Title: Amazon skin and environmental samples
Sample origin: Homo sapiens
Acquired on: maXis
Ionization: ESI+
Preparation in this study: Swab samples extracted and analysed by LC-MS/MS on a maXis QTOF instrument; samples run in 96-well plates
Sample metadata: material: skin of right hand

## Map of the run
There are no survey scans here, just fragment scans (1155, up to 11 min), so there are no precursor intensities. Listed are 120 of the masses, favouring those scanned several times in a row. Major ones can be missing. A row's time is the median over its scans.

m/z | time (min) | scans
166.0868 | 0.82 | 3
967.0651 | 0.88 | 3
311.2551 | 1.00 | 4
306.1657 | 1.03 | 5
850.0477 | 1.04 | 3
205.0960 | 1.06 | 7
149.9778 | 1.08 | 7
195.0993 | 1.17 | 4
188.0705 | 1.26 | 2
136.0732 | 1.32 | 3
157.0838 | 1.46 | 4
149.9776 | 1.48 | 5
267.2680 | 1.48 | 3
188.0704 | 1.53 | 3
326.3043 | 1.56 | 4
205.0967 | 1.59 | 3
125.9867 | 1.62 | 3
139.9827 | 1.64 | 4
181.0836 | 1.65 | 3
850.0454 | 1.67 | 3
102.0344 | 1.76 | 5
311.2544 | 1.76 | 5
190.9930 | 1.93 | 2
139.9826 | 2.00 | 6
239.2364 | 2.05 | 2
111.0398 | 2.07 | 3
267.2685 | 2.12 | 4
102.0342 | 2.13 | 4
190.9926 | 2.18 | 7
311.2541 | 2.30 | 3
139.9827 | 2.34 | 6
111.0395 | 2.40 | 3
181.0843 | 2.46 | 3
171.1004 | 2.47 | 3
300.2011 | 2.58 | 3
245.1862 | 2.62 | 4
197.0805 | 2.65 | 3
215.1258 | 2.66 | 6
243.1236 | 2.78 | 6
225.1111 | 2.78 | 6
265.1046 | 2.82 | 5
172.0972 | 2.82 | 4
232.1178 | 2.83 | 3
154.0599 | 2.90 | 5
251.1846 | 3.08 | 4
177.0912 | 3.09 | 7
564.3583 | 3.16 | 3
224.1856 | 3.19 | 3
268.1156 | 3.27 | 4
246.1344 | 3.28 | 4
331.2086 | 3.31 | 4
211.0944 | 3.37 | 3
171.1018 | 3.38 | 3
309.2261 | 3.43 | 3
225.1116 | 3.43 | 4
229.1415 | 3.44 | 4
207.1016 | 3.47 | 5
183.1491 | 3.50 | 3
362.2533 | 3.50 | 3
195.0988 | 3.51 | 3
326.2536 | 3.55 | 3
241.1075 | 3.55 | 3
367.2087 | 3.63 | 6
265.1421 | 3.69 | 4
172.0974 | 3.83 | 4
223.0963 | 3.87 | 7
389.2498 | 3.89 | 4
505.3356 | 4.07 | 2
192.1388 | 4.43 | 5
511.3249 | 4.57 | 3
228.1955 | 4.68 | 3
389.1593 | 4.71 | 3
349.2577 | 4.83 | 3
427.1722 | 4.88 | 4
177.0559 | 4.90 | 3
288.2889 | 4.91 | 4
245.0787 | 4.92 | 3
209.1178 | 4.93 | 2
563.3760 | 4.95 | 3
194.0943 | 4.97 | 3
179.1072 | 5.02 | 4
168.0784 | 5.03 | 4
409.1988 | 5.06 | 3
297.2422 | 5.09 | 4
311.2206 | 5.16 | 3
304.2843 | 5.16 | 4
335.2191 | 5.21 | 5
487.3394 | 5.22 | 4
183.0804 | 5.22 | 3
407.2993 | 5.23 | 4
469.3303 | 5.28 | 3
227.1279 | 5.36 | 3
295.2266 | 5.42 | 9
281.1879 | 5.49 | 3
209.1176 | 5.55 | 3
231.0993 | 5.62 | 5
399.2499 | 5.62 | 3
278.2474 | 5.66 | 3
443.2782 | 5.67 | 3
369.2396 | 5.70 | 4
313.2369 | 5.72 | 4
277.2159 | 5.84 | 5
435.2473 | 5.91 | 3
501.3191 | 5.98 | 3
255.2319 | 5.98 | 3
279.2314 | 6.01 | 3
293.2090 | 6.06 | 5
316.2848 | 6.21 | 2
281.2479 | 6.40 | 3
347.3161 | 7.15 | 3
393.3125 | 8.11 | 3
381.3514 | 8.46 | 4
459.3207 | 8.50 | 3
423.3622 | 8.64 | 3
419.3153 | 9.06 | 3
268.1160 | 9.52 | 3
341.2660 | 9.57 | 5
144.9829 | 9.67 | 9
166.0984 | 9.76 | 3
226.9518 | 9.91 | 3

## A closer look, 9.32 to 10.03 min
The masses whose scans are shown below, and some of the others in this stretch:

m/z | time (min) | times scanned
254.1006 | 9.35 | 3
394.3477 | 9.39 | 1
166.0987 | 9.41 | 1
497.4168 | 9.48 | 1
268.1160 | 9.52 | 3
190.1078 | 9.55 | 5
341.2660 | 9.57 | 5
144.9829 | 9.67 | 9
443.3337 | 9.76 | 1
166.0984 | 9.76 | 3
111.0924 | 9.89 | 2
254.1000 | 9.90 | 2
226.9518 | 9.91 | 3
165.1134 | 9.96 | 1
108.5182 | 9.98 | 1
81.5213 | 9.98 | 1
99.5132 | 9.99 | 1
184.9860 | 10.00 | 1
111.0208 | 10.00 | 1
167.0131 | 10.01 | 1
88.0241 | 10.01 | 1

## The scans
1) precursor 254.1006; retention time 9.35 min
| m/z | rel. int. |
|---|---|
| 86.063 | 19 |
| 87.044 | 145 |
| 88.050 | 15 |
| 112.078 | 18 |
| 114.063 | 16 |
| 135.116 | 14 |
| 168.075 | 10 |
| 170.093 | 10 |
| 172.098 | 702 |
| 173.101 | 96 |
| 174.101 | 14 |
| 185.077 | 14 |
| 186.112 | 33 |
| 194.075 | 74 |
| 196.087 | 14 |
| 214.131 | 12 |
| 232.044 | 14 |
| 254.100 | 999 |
Tentatively 2-[acetyl(2-acetyloxyethyl)amino]ethyl acetate, CC(=O)OCCN(CCOC(C)=O)C(C)=O (C10H17NO5, [M+Na]+). Likely class: Carboxylic acids and derivatives. This scan alone may not settle the call.
Peak assignments:
  m/z 87.044 C4H7O2+
  m/z 172.098 C8H14NO3+ (C2H3NaO2 lost)
  m/z 186.112 C9H16NO3+ (CHNaO2 lost)
  m/z 254.100 precursor
Candidates for C10H17NO5 [M+Na]+, with the chance of each:
  2-[acetyl(2-acetyloxyethyl)amino]ethyl acetate, CC(=O)OCCN(CCOC(C)=O)C(C)=O (0.52)
  something else (0.48)

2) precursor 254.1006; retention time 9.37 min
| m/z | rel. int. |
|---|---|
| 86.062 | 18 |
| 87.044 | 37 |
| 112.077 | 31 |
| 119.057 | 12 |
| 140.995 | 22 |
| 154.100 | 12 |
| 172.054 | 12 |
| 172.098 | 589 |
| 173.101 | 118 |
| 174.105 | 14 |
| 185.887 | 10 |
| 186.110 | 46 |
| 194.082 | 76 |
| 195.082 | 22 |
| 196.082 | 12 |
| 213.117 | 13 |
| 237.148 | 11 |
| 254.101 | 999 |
Ion C10H17NNaO5+, likely [M+Na]+ of C10H17NO5; structure open.
Peak assignments:
  m/z 87.044 C4H7O2+
  m/z 112.077 C6H10NO+
  m/z 172.098 C8H14NO3+ (C2H3NaO2 lost)
  m/z 194.082 C10H12NO3+
  m/z 254.101 precursor
Candidates for C10H17NO5 [M+Na]+, with the chance of each:
  2-[acetyl(2-acetyloxyethyl)amino]ethyl acetate, CC(=O)OCCN(CCOC(C)=O)C(C)=O (0.42)
  (2-acetamido-3-acetyloxybutyl) acetate, CC(=O)NC(COC(C)=O)C(C)OC(C)=O (0.04)
  CC(=O)OCC(COC(C)=O)N(C)C(C)=O (in silico) (0.03)
  something else (0.51)

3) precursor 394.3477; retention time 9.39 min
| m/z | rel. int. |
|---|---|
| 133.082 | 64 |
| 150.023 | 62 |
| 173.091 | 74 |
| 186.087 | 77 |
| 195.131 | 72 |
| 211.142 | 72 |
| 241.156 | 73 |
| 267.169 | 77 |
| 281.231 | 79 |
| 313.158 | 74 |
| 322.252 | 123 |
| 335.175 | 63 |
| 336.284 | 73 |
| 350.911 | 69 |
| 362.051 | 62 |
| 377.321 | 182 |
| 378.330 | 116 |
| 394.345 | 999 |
Tentative composition C28H44N+. This spectrum alone may not be enough to confirm it.

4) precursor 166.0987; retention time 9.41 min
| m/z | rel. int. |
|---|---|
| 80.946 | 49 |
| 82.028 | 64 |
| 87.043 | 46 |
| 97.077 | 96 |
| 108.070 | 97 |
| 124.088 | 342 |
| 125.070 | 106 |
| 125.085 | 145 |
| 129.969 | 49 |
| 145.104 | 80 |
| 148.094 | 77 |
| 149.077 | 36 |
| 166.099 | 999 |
Precursor loses C2H2O to 124.088. Fragments with one fitting formula: 97.077 C5H9N2+. Candidate ion formulas, none certain: C8H12N3O+, score 0.10. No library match.

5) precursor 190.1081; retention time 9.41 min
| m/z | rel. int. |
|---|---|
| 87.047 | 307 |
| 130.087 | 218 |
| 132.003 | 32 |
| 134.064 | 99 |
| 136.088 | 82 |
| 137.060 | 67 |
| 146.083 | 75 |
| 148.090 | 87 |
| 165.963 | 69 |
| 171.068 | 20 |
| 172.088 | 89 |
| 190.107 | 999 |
Tentative composition C8H16NO4+.

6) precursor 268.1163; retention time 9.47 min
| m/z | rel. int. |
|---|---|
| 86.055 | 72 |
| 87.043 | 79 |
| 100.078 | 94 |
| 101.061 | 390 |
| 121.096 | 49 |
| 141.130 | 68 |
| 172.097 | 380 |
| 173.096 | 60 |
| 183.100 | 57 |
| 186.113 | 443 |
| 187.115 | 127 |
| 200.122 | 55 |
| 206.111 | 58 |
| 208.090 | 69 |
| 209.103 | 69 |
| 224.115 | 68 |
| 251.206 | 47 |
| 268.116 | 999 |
Tentative composition C11H19NNaO5+. This scan alone may not settle the call.

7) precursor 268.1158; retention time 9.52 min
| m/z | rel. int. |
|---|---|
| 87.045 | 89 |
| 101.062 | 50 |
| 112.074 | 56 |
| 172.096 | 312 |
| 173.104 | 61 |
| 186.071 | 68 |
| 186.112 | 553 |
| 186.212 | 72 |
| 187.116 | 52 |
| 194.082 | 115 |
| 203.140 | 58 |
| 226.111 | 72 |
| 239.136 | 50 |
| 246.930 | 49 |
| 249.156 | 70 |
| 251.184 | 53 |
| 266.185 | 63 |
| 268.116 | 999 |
Tentative composition C11H19NNaO5+.
Peak assignments:
  m/z 87.045 C4H7O2+
  m/z 112.074 C4H11NNaO+
  m/z 172.096 C8H14NO3+ (C3H5NaO2 lost)
  m/z 186.112 C9H16NO3+ (C2H3NaO2 lost)
  m/z 194.082 C10H12NO3+
  m/z 268.116 precursor
Candidates for C11H19NO5 [M+Na]+, with the chance of each:
  CC(=O)OCCCN(CCOC(C)=O)C(C)=O (in silico) (0.08)
  CC(=O)OCCN1CCC(O)C1COC(C)=O (0.03)
  something else (0.89)

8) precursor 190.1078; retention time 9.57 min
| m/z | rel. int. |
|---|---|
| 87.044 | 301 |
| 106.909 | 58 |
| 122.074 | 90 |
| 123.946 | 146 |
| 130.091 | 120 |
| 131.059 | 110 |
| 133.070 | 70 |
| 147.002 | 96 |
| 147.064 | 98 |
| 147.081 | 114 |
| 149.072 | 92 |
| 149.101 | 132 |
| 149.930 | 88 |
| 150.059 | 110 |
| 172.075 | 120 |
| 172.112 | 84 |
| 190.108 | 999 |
Tentative composition C8H16NO4+.

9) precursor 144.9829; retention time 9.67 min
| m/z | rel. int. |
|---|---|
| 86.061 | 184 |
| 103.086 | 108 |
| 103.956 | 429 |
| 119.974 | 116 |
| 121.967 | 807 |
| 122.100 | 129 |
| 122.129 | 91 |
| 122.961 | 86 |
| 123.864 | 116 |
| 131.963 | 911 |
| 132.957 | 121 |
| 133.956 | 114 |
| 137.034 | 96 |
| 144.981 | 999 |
Likely iron adduct ion: FeC3H7NO2+.

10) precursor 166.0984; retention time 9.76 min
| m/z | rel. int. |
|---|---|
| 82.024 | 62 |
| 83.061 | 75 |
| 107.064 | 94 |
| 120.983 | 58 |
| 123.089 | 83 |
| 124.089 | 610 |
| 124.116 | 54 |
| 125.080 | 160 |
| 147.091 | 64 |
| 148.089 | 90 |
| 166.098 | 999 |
Ion formula C8H12N3O+; adduct and structure open. This scan alone may not settle the call.

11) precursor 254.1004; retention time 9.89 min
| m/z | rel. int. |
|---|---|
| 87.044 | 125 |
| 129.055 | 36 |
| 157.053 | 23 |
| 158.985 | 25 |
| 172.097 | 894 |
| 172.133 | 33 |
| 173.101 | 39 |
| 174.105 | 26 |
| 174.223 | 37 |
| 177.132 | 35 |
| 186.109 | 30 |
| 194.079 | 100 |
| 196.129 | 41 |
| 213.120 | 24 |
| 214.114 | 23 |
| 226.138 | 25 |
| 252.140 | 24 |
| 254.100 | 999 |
Tentatively 2-[acetyl(2-acetyloxyethyl)amino]ethyl acetate, CC(=O)OCCN(CCOC(C)=O)C(C)=O (C10H17NO5, [M+Na]+).
Peak assignments:
  m/z 87.044 C4H7O2+
  m/z 129.055 C6H9O3+
  m/z 172.097 C8H14NO3+ (C2H3NaO2 lost)
  m/z 194.079 C8H13NNaO3+ (C2H4O2 lost)
  m/z 254.100 precursor
Candidates for C10H17NO5 [M+Na]+, with the chance of each:
  2-[acetyl(2-acetyloxyethyl)amino]ethyl acetate, CC(=O)OCCN(CCOC(C)=O)C(C)=O (0.57)
  something else (0.43)

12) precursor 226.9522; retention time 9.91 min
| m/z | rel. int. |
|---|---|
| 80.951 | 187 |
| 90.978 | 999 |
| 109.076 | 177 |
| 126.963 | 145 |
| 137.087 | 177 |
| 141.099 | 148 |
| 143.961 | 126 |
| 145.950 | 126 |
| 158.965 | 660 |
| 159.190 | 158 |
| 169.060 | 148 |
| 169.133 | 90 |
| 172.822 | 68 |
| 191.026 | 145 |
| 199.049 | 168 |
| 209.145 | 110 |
Likely salt cluster ion. This scan alone may not settle the call.

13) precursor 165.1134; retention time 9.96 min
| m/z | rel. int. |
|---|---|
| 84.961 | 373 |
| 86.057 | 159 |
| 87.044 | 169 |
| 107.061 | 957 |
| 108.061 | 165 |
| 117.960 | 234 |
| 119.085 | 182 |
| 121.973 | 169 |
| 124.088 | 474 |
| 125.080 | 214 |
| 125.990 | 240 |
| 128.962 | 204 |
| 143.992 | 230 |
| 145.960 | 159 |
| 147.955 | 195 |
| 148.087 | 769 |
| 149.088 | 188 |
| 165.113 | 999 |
Tentative composition C8H13N4+.

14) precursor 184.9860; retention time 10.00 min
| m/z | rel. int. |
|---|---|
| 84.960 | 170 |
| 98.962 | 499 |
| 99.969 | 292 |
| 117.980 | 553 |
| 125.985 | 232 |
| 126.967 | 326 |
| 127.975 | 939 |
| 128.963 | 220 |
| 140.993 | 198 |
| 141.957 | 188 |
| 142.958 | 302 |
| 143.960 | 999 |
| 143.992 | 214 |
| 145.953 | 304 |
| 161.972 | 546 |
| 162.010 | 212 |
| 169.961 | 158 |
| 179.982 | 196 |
Likely inorganic or metal-containing ion. This scan alone may not settle the call.

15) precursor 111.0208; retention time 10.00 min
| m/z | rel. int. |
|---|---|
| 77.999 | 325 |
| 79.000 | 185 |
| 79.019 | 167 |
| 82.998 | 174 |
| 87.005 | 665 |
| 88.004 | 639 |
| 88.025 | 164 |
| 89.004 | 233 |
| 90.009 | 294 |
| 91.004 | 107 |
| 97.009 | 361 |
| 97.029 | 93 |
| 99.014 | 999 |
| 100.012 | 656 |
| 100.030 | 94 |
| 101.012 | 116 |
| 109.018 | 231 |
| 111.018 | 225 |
No formula scored well. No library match.

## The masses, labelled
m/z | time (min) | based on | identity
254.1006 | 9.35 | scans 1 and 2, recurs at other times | tentatively 2-[acetyl(2-acetyloxyethyl)amino]ethyl acetate, C10H17NO5 [M+Na]+, usually a lab contaminant (perhaps background, or a peak's tail)
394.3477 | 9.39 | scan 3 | tentatively C28H44N+
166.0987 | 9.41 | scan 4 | unassigned
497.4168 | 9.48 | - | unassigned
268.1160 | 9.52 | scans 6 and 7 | tentatively C11H19NNaO5+
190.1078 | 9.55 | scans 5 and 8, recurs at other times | tentatively C8H16NO4+ (perhaps background, or a peak's tail)
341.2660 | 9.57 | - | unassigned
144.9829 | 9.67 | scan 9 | probably an iron adduct ion
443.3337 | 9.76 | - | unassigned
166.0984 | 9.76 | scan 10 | probably C8H12N3O+
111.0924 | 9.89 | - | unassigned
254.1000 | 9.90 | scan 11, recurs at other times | tentatively 2-[acetyl(2-acetyloxyethyl)amino]ethyl acetate, C10H17NO5 [M+Na]+, usually a lab contaminant (perhaps background, or a peak's tail)
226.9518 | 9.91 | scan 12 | probably a salt cluster ion
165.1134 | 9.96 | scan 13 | tentatively C8H13N4+
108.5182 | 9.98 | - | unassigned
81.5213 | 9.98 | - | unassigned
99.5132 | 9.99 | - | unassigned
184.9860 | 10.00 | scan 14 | probably an inorganic or metal-containing ion
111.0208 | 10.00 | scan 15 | unassigned
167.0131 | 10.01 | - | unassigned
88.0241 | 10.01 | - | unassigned